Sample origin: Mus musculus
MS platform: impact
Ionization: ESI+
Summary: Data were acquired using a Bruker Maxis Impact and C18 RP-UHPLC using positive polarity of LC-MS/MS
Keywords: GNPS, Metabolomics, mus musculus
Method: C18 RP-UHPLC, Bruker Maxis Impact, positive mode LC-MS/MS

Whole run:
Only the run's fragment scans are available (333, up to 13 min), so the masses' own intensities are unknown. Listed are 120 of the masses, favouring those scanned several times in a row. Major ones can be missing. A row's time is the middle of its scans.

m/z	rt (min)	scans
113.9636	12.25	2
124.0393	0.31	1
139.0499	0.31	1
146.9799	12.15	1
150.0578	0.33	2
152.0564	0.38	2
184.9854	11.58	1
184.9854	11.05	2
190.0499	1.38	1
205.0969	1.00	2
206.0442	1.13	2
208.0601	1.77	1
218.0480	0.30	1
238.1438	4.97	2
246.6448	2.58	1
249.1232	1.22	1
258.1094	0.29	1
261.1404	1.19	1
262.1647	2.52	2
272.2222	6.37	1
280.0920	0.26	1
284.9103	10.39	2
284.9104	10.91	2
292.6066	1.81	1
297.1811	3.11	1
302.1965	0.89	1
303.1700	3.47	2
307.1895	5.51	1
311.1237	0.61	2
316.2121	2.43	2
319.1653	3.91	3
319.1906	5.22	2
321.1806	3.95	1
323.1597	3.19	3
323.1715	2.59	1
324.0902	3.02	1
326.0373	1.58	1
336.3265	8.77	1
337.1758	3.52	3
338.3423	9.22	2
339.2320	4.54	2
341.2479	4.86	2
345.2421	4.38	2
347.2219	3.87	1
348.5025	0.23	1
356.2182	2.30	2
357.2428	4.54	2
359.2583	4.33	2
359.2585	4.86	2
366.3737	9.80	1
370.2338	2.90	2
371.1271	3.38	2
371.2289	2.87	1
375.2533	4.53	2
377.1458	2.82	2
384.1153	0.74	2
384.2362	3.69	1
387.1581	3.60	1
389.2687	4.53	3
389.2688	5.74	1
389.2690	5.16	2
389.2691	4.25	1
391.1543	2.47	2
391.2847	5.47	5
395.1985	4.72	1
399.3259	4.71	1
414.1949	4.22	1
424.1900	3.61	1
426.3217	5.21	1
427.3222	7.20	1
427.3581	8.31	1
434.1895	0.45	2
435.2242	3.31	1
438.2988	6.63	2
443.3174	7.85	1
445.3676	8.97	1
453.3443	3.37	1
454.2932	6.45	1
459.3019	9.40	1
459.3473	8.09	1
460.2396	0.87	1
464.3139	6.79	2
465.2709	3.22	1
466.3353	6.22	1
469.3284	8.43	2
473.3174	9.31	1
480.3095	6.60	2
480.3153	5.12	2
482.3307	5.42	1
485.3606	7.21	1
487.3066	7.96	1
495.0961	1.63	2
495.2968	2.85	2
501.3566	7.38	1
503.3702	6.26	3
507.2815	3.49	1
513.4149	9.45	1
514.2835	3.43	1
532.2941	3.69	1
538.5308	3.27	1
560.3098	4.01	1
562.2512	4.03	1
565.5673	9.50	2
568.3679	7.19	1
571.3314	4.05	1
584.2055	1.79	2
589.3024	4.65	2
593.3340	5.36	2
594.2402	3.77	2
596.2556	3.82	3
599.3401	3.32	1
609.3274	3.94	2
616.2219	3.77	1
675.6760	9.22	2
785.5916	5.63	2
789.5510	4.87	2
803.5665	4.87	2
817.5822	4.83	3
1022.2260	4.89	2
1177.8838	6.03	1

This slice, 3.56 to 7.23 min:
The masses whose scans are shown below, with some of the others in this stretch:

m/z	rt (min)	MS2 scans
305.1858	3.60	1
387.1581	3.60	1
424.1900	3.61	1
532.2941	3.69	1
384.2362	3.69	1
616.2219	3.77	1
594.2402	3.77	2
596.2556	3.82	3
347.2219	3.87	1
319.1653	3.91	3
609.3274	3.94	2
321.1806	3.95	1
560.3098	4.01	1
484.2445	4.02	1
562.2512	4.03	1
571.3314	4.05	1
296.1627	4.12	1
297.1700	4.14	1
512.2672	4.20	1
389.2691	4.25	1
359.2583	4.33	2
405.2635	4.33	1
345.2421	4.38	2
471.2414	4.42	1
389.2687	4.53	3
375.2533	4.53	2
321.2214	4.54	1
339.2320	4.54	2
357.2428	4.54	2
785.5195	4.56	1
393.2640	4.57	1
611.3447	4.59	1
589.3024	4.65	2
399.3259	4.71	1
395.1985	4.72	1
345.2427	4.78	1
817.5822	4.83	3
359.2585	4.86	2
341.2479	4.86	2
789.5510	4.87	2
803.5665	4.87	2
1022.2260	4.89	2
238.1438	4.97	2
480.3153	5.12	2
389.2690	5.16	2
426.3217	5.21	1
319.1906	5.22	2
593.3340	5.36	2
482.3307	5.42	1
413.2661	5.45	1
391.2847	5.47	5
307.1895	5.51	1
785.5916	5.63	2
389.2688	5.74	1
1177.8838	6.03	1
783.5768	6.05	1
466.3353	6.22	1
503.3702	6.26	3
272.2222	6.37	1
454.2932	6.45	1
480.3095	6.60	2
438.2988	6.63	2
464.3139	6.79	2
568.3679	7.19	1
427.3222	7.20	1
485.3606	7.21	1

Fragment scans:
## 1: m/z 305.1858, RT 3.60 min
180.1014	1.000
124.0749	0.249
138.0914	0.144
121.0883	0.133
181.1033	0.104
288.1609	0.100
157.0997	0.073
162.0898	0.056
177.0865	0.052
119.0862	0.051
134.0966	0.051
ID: Formula only (level 4): C17H24N2O3, [M+H]+.
Peak formulas, by exact mass: m/z 119.0862 C9H11+ | m/z 121.0883 C8H11N+• | m/z 124.0749 C7H10NO+ | m/z 134.0966 C9H12N+ | m/z 138.0914 C8H12NO+ | m/z 180.1014 C10H14NO2+

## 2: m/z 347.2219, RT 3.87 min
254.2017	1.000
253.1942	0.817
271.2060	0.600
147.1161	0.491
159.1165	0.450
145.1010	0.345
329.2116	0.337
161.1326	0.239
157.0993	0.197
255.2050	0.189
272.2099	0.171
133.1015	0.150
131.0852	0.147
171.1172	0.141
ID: The ion is C21H31O4+. Estimated probability 0.99. Likely class: Steroids and steroid derivatives.
Peak formulas, by exact mass: m/z 131.0852 C10H11+ | m/z 133.1015 C10H13+ | m/z 145.1010 C11H13+ | m/z 147.1161 C11H15+ | m/z 159.1165 C12H15+ | m/z 161.1326 C12H17+ | m/z 171.1172 C13H15+ | m/z 253.1942 C19H25+ (loss of C2H6O4) | m/z 254.2017 C19H26+• | m/z 271.2060 C19H27O+ (loss of C2H4O3) | m/z 329.2116 C21H29O3+ (loss of H2O)

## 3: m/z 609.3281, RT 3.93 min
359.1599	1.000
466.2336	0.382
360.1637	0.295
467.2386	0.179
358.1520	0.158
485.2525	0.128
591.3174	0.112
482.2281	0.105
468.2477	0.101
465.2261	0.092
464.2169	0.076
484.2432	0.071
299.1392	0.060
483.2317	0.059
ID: C33H45N4O7+; most likely C33H44N4O7 as [M+H]+. No structure assigned. Estimated probability 0.98. Likely class: Tetrapyrroles and derivatives.
Peak formulas, by exact mass: m/z 299.1392 C17H19N2O3+ | m/z 358.1520 C19H22N2O5+• | m/z 359.1599 C19H23N2O5+ | m/z 464.2169 C26H30N3O5+ | m/z 465.2261 C28H33O6+ | m/z 466.2336 C26H32N3O5+ | m/z 468.2477 C26H34N3O5+ | m/z 482.2281 C26H32N3O6+ | m/z 484.2432 C26H34N3O6+ | m/z 485.2525 C28H37O7+ | m/z 591.3174 C33H43N4O6+ (loss of H2O)

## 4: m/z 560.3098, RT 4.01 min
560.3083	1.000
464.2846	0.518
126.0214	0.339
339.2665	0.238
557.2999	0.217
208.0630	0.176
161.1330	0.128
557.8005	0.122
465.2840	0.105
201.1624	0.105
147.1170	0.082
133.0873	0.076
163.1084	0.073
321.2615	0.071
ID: Small ions: 147.1170 C11H15+. Formula: undetermined. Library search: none.

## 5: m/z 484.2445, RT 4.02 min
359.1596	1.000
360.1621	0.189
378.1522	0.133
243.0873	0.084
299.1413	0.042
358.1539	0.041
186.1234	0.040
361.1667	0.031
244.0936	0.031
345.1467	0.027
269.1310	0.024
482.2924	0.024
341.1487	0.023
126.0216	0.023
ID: Ion formula probably C26H34N3O6+. Estimated probability 0.75.
Peak formulas, by exact mass: m/z 359.1596 C19H23N2O5+

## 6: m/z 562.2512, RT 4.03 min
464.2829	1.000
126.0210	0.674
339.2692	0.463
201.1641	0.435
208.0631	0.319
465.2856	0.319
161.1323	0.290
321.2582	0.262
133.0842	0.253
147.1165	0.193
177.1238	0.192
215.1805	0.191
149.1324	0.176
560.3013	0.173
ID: C26H44NO8S2+; most likely C26H45NO9S2 as [M+H-H2O]+. No structure assigned. Estimated probability 0.91. Likely class: Steroids and steroid derivatives.
Peak formulas, by exact mass: m/z 126.0210 C2H8NO3S+ | m/z 147.1165 C11H15+ | m/z 149.1324 C11H17+ | m/z 161.1323 C12H17+ | m/z 201.1641 C15H21+ | m/z 208.0631 C7H14NO4S+ | m/z 321.2582 C24H33+ | m/z 464.2829 C26H42NO4S+ (loss of H2O4S)

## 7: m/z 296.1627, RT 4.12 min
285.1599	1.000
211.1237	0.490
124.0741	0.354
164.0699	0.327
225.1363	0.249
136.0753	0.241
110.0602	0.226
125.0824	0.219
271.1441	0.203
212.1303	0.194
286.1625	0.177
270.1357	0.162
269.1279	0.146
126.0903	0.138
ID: Small ions: 136.0753 C8H10NO+, 110.0602 C6H8NO+. Formula: undetermined. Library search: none.

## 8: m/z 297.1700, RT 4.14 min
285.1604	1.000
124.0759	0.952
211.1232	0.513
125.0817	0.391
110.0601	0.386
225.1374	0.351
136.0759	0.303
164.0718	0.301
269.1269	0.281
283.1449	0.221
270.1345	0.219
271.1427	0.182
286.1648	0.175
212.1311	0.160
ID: Small ions: 136.0759 C8H10NO+, 124.0759 C7H10NO+, 110.0601 C6H8NO+. Formula: undetermined. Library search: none.

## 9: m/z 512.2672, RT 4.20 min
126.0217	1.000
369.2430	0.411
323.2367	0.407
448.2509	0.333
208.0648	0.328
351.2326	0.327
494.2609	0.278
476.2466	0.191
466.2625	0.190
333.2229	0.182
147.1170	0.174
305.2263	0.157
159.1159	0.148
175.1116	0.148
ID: C26H42NO7S+; most likely C26H41NO7S as [M+H]+. No structure assigned. Estimated probability 0.80. Likely class: Steroids and steroid derivatives.
Peak formulas, by exact mass: m/z 126.0217 C2H8NO3S+ | m/z 147.1170 C11H15+ | m/z 159.1159 C12H15+ | m/z 175.1116 C12H15O+ | m/z 305.2263 C23H29+ | m/z 323.2367 C23H31O+ | m/z 333.2229 C21H33OS+ | m/z 369.2430 C24H33O3+ | m/z 448.2509 C25H38NO4S+ (loss of CH2O2 + H2O) | m/z 466.2625 C25H40NO5S+ (loss of CH2O2) | m/z 476.2466 C26H38NO5S+ (loss of 2 H2O)

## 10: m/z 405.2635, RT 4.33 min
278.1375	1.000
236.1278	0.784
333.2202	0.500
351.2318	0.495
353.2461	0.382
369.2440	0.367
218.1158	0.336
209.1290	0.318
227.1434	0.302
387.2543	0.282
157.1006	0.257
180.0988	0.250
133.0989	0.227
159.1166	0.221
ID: The ion is C24H37O5+. This scan alone may not settle the call.

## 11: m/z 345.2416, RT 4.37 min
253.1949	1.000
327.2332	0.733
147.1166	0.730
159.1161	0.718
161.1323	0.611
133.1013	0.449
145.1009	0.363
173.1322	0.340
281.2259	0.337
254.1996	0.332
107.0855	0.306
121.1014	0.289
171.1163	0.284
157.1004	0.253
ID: The ion is C22H33O3+. Estimated probability 1.00.
Peak formulas, by exact mass: m/z 107.0855 C8H11+ | m/z 121.1014 C9H13+ | m/z 133.1013 C10H13+ | m/z 145.1009 C11H13+ | m/z 147.1166 C11H15+ | m/z 157.1004 C12H13+ | m/z 159.1161 C12H15+ | m/z 161.1323 C12H17+ | m/z 171.1163 C13H15+ | m/z 173.1322 C13H17+ | m/z 253.1949 C19H25+ (loss of C3H8O3) | m/z 281.2259 C21H29+ (loss of CH2O2 + H2O)
Candidates, with the chance of each: Dinorhyocholic acid, CC(C(=O)O)C1CCC2C3C(O)C(O)C4CC(O)CCC4(C)C3CCC12C as [M+H-2H2O]+, p=17% | CC1C(=O)OC2CC3C4CCC5CC6OC6CC5(C)C4CCC3(C)C21 as [M+H]+, p=9% | CC1C(=O)OC2CC3C4CCC5CC(O)C(O)CC5(C)C4CCC3(C)C21 as [M+H-H2O]+, p=7% | CC(C(=O)O)C1CCC2C3CC(=O)C45CC4CCC5(C)C3CCC12C as [M+H]+, p=4% | CC1C(=O)OC2CC3C4CCC5CC(=O)CCC5(C)C4CCC3(C)C21 as [M+H]+, p=4% | something else, p=59%

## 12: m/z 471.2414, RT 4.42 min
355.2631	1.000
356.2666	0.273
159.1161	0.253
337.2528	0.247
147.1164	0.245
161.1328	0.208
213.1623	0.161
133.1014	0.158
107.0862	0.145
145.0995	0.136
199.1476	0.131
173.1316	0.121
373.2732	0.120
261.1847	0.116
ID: Ion formula probably C24H39O7S+.

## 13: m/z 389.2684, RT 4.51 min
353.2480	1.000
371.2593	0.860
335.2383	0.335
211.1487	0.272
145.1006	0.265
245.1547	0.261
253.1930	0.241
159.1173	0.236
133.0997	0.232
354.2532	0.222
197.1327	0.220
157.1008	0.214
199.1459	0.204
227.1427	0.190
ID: The ion is C24H37O4+. This scan alone may not settle the call.

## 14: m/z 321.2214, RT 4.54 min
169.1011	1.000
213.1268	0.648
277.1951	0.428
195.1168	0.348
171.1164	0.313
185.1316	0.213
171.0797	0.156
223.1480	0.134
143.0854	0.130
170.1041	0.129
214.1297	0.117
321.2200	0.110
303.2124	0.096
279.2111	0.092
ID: Ion formula probably C23H29O+. This scan alone may not settle the call. Estimated probability 0.73.
Peak formulas, by exact mass: m/z 143.0854 C11H11+ | m/z 169.1011 C13H13+ | m/z 171.0797 C12H11O+ | m/z 171.1164 C13H15+ | m/z 185.1316 C14H17+ | m/z 195.1168 C15H15+ | m/z 213.1268 C15H17O+ | m/z 223.1480 C17H19+ (loss of C6H10O) | m/z 277.1951 C21H25+ (loss of C2H4O) | m/z 279.2111 C21H27+ (loss of C2H2O) | m/z 321.2200 C23H29O+ (precursor)

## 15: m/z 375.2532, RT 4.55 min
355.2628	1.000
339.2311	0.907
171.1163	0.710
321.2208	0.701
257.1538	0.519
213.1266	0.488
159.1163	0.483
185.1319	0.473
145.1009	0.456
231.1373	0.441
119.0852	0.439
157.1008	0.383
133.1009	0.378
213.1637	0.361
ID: The ion is C23H35O4+. Estimated probability 0.98. Likely class: Steroids and steroid derivatives.
Peak formulas, by exact mass: m/z 119.0852 C9H11+ | m/z 133.1009 C10H13+ | m/z 145.1009 C11H13+ | m/z 157.1008 C12H13+ | m/z 159.1163 C12H15+ | m/z 171.1163 C13H15+ | m/z 185.1319 C14H17+ | m/z 213.1266 C15H17O+ | m/z 213.1637 C16H21+ | m/z 231.1373 C15H19O2+ | m/z 257.1538 C17H21O2+ | m/z 321.2208 C23H29O+ (loss of 3 H2O) | m/z 339.2311 C23H31O2+ (loss of 2 H2O)
Candidates for C23H36O5 [M+H-H2O]+, with the chance of each: CC(CC(=O)O)C1CCC2C3C(O)CC4CC(=O)CCC4(C)C3CC(O)C12C, p=23% | CC(CCC(=O)O)C1CCC2C3C(O)CC4CC(O)CCC4(C)C3CC3OC312, p=13% | something else, p=64%

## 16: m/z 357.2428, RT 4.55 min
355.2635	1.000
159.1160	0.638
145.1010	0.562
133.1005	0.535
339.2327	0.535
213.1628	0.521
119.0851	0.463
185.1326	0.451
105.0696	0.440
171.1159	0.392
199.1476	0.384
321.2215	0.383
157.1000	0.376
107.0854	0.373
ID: The ion is C23H33O3+. Estimated probability 0.99. Likely class: Steroids and steroid derivatives.
Peak formulas, by exact mass: m/z 105.0696 C8H9+ | m/z 107.0854 C8H11+ | m/z 119.0851 C9H11+ | m/z 133.1005 C10H13+ | m/z 145.1010 C11H13+ | m/z 157.1000 C12H13+ | m/z 159.1160 C12H15+ | m/z 171.1159 C13H15+ | m/z 185.1326 C14H17+ | m/z 199.1476 C15H19+ | m/z 213.1628 C16H21+ | m/z 321.2215 C23H29O+ (loss of 2 H2O)
Candidates for C23H36O5 [M+H-2H2O]+, with the chance of each: CC(CC(=O)O)C1CCC2C3C(O)CC4CC(=O)CCC4(C)C3CC(O)C12C, p=34% | CC(CCC(=O)O)C1CCC2C3C(O)CC4CC(O)CCC4(C)C3CC3OC312, p=12% | CC12CCC(=O)CC1CC(O)C1C2CC(O)C2(C)C(CCCC(=O)O)CCC12, p=6% | 20,22-dihydrodigoxigenin, CC12CCC(O)CC1CCC1C2CC(O)C2(C)C(C3COC(=O)C3)CCC12O, p=3% | something else, p=45%

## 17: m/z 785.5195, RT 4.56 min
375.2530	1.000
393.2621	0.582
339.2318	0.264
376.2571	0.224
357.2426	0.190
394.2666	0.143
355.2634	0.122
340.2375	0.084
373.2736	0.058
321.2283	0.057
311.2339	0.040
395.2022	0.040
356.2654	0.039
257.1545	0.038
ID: Ion formula probably C46H73O10+. Estimated probability 0.88. Likely class: Steroids and steroid derivatives.
Peak formulas, by exact mass: m/z 339.2318 C23H31O2+ | m/z 355.2634 C24H35O2+ | m/z 357.2426 C23H33O3+ | m/z 373.2736 C24H37O3+ | m/z 375.2530 C23H35O4+ | m/z 393.2621 C23H37O5+

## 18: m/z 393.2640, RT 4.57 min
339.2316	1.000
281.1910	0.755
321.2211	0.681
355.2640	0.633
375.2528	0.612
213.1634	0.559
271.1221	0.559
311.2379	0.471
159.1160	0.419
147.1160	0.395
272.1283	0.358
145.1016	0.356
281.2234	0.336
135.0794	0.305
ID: C23H37O5+; most likely C23H36O5 as [M+H]+. No structure assigned. Estimated probability 0.81. Likely class: Steroids and steroid derivatives.
Peak formulas, by exact mass: m/z 135.0794 C9H11O+ | m/z 145.1016 C11H13+ | m/z 147.1160 C11H15+ | m/z 159.1160 C12H15+ | m/z 213.1634 C16H21+ | m/z 321.2211 C23H29O+ | m/z 339.2316 C23H31O2+ (loss of 3 H2O) | m/z 375.2528 C23H35O4+ (loss of H2O)
Candidates for C23H36O5 [M+H]+, with the chance of each: 20,22-dihydrodigoxigenin, CC12CCC(O)CC1CCC1C2CC(O)C2(C)C(C3COC(=O)C3)CCC12O, p=34% | CC12CCC(O)CC1(O)CCC1C2CCC2(C)C(C3COC(=O)C3)CCC12O, p=7% | something else, p=59%

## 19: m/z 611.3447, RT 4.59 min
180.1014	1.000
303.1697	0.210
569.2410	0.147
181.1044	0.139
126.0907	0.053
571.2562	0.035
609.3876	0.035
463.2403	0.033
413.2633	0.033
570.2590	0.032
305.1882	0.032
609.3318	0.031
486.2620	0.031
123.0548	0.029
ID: C33H47N4O7+; most likely C33H46N4O7 as [M+H]+. No structure assigned. Estimated probability 0.82. Likely class: Tetrapyrroles and derivatives.
Peak formulas, by exact mass: m/z 126.0907 C7H12NO+ | m/z 180.1014 C10H14NO2+ | m/z 303.1697 C17H23N2O3+

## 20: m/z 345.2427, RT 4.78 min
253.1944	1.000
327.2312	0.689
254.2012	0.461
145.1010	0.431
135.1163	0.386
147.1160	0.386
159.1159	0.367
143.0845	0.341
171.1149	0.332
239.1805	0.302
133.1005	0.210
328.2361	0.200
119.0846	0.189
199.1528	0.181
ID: The ion is C22H33O3+. Estimated probability 1.00. Likely class: Steroids and steroid derivatives.
Peak formulas, by exact mass: m/z 119.0846 C9H11+ | m/z 133.1005 C10H13+ | m/z 135.1163 C10H15+ | m/z 143.0845 C11H11+ | m/z 145.1010 C11H13+ | m/z 147.1160 C11H15+ | m/z 159.1159 C12H15+ | m/z 253.1944 C19H25+ (loss of C3H8O3) | m/z 327.2312 C22H31O2+ (loss of H2O)
Candidates for C22H36O5 [M+H-2H2O]+, with the chance of each: Bisnorcholic acid, CC(C(=O)O)C1CCC2C3C(O)CC4CC(O)CCC4(C)C3CC(O)C12C, p=30% | Dinoravicholic acid, CC(C(=O)O)C1C(O)CC2C3C(O)CC4CC(O)CCC4(C)C3CCC21C, p=17% | something else, p=53%

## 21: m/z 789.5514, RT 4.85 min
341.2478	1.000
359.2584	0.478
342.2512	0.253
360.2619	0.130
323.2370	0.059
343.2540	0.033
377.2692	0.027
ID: The ion is C46H77O10+. Estimated probability 1.00. Likely class: Steroids and steroid derivatives.
Peak formulas, by exact mass: m/z 323.2370 C23H31O+ | m/z 341.2478 C23H33O2+ | m/z 359.2584 C23H35O3+

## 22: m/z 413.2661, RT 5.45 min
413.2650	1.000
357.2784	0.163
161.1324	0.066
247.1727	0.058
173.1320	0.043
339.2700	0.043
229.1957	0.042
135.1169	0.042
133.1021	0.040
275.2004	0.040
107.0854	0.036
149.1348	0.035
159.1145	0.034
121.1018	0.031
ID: C24H38NaO4+; most likely C24H38O4 as [M+Na]+. No structure assigned. Estimated probability 0.90. Likely class: Steroids and steroid derivatives.
Peak formulas, by exact mass: m/z 107.0854 C8H11+ | m/z 121.1018 C9H13+ | m/z 135.1169 C10H15+ | m/z 161.1324 C12H17+ | m/z 173.1320 C13H17+ | m/z 275.2004 C18H27O2+ | m/z 413.2650 C24H38NaO4+ (precursor)
Candidates for C24H38O4 [M+Na]+, with the chance of each: Apocholic acid, CC(CCC(=O)O)C1CCC2=C3CCC4CC(O)CCC4(C)C3CC(O)C21C, p=35% | 3beta,12alpha-Dihydroxychol-5-en-24-oic Acid, CC(CCC(=O)O)C1CCC2C3CC=C4CC(O)CCC4(C)C3CC(O)C12C, p=10% | 3beta,6beta-Dihydroxychol-4-en-24-oic Acid, CC(CCC(=O)O)C1CCC2C3CC(O)C4=CC(O)CCC4(C)C3CCC12C, p=9% | 3beta,19-Dihydroxychol-5-en-24-oic Acid, CC(CCC(=O)O)C1CCC2C3CC=C4CC(O)CCC4(CO)C3CCC12C, p=7% | something else, p=39%

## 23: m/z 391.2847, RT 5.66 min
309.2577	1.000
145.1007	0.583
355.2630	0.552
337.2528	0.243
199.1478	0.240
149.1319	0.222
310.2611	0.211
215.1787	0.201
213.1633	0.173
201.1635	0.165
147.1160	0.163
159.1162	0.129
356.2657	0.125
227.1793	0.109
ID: This mass peaks at the same time as that of scan 22, and together they fit one molecule, C24H38O4, as [M+Na]+ there and [M+H]+ here. Neutral formula C24H38O4 ([M+H]+); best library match 12-Ketolithocholic acid, SMILES CC(CCC(=O)O)C1CCC2C3CCC4CC(O)CCC4(C)C3CC(=O)C12C. Class: Lipids and lipid-like molecules > Steroids and steroid derivatives.
Peak formulas, by exact mass: m/z 145.1007 C11H13+ | m/z 147.1160 C11H15+ | m/z 149.1319 C11H17+ | m/z 159.1162 C12H15+ | m/z 199.1478 C15H19+ | m/z 201.1635 C15H21+ | m/z 213.1633 C16H21+ | m/z 215.1787 C16H23+ | m/z 227.1793 C17H23+ | m/z 309.2577 C23H33+ | m/z 337.2528 C24H33O+ (loss of 3 H2O) | m/z 355.2630 C24H35O2+ (loss of 2 H2O)

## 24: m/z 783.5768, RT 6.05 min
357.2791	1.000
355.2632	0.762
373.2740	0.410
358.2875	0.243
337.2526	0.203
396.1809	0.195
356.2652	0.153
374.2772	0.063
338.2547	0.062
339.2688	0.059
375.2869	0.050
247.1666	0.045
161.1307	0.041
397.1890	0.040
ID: [M+H]+ of C48H78O8; a weak lead is CC(CCC(=O)O)C1CCC2C3C(O)CC4CC(OC(=O)CCC(C)C5CCC6C7C(O)CC8CC(O)CCC8(C)C7CC(O)C56C)CCC4(C)C3CCC12C or something close to it. Estimated probability 0.51.
Peak formulas, by exact mass: m/z 337.2526 C24H33O+ | m/z 339.2688 C24H35O+ | m/z 355.2632 C24H35O2+ | m/z 357.2791 C24H37O2+ | m/z 373.2740 C24H37O3+
Candidates for C48H78O8 [M+H]+, with the chance of each: CC(CCC(=O)O)C1CCC2C3C(O)CC4CC(OC(=O)CCC(C)C5CCC6C7C(O)CC8CC(O)CCC8(C)C7CC(O)C56C)CCC4(C)C3CCC12C, p=38% | CC(CCC(=O)OC1CCC2(C)C(C1)CC(O)C1C2CC(O)C2(C)C(C(C)CCC(=O)O)CCC12)C1CCC2C3CCC4CC(O)CCC4(C)C3CC(O)C12C, p=10% | CC(CCC(=O)OC1CCC2(C)C(C1)CC(O)C1C2CC(O)C2(C)C(C(C)CCC(=O)O)CCC12)C1CCC2C3C(O)CC4CC(O)CCC4(C)C3CCC12C, p=7% | something else, p=45%

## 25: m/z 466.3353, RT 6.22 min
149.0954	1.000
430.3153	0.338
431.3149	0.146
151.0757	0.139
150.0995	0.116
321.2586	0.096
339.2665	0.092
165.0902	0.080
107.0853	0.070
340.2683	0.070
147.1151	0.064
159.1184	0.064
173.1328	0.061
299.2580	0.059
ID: The ion is C27H48NO3S+. Estimated probability 0.98. Likely class: Steroids and steroid derivatives.
Peak formulas, by exact mass: m/z 107.0853 C8H11+ | m/z 149.0954 C10H13O+ | m/z 151.0757 C9H11O2+ | m/z 165.0902 C10H13O2+ | m/z 173.1328 C13H17+ | m/z 299.2580 C18H35O3+ | m/z 339.2665 C24H35O+

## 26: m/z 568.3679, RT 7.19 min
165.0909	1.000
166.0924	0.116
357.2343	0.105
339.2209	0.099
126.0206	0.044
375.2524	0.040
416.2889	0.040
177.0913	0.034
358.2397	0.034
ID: The ion is C31H54NO6S+. Estimated probability 0.90. Likely class: Prenol lipids.
Peak formulas, by exact mass: m/z 165.0909 C10H13O2+ | m/z 375.2524 C23H35O4+

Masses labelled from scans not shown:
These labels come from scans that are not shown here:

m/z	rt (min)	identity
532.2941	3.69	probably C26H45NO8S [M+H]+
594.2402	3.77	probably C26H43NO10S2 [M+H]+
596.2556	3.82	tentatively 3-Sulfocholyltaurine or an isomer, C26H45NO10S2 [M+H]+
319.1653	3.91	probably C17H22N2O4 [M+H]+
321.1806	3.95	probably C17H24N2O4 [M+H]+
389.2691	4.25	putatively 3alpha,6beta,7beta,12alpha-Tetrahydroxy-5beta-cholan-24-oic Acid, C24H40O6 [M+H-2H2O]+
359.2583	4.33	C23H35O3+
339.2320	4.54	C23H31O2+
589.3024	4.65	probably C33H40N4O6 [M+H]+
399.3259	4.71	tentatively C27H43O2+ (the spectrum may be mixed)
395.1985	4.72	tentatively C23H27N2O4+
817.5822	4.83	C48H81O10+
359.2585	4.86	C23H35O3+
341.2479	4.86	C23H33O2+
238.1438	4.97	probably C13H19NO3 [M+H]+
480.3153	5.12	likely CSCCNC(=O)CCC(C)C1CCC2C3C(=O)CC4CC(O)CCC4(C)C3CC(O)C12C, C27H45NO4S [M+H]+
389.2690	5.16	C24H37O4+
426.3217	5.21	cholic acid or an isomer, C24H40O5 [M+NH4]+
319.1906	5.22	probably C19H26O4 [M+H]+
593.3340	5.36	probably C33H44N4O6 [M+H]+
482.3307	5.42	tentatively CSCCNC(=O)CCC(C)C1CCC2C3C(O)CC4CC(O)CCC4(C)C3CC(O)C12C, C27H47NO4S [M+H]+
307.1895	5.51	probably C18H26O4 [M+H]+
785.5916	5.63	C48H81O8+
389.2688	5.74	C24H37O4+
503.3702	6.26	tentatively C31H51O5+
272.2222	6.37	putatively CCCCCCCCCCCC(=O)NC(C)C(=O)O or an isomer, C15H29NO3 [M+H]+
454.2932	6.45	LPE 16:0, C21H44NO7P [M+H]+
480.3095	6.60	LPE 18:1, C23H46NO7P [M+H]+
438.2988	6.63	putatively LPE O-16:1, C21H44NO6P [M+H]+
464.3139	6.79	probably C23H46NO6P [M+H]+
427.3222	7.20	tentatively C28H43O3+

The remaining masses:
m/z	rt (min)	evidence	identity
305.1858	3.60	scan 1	probably C17H24N2O3 [M+H]+
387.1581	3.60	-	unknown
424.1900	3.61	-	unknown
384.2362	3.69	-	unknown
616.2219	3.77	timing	probably [M+Na]+ of the molecule that gives 594.2402 (C26H43NO10S2)
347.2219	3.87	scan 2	C21H31O4+
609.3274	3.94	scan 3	probably C33H44N4O7 [M+H]+
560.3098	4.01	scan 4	unknown
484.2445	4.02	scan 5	tentatively C26H34N3O6+
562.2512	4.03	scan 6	probably C26H45NO9S2 [M+H-H2O]+
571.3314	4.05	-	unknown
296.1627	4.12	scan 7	unknown
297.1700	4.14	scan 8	unknown
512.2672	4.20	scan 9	probably C26H41NO7S [M+H]+
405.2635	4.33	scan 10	probably C24H37O5+
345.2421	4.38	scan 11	C22H33O3+
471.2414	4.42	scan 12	tentatively C24H39O7S+
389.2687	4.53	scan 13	probably C24H37O4+
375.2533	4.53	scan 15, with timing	probably [M+H-H2O]+ of the molecule that gives 393.2640 (C23H36O5)
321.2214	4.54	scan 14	tentatively C23H29O+
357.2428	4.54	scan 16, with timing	probably [M+H-2H2O]+ of the molecule that gives 393.2640 (C23H36O5)
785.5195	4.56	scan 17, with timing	probably [2M+H]+ of the molecule that gives 393.2640 (C23H36O5)
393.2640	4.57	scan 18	probably C23H36O5 [M+H]+
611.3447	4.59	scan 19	probably C33H46N4O7 [M+H]+
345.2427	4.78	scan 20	C22H33O3+
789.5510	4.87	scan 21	C46H77O10+
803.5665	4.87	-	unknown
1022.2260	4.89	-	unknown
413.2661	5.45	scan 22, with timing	probably [M+Na]+ of the molecule that gives 391.2847 (putatively 12-Ketolithocholic acid)
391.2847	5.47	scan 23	putatively 12-Ketolithocholic acid, C24H38O4 [M+H]+
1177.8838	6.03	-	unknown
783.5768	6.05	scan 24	tentatively CC(CCC(=O)O)C1CCC2C3C(O)CC4CC(OC(=O)CCC(C)C5CCC6C7C(O)CC8CC(O)CCC8(C)C7CC(O)C56C)CCC4(C)C3CCC12C or an isomer, C48H78O8 [M+H]+
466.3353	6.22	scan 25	C27H48NO3S+
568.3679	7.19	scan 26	C31H54NO6S+
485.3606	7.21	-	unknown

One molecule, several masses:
- At 3.77 min, 2 masses probably come from one molecule, C26H43NO10S2: 594.2402 [M+H]+ and 616.2219 [M+Na]+.
- At 4.57 min, 4 masses probably come from one molecule, C23H36O5: 393.2640 [M+H]+, 375.2533 [M+H-H2O]+, 357.2428 [M+H-2H2O]+ and 785.5195 [2M+H]+.
- At 5.47 min, 2 masses probably come from one molecule, putatively 12-Ketolithocholic acid (C24H38O4): 391.2847 [M+H]+ and 413.2661 [M+Na]+.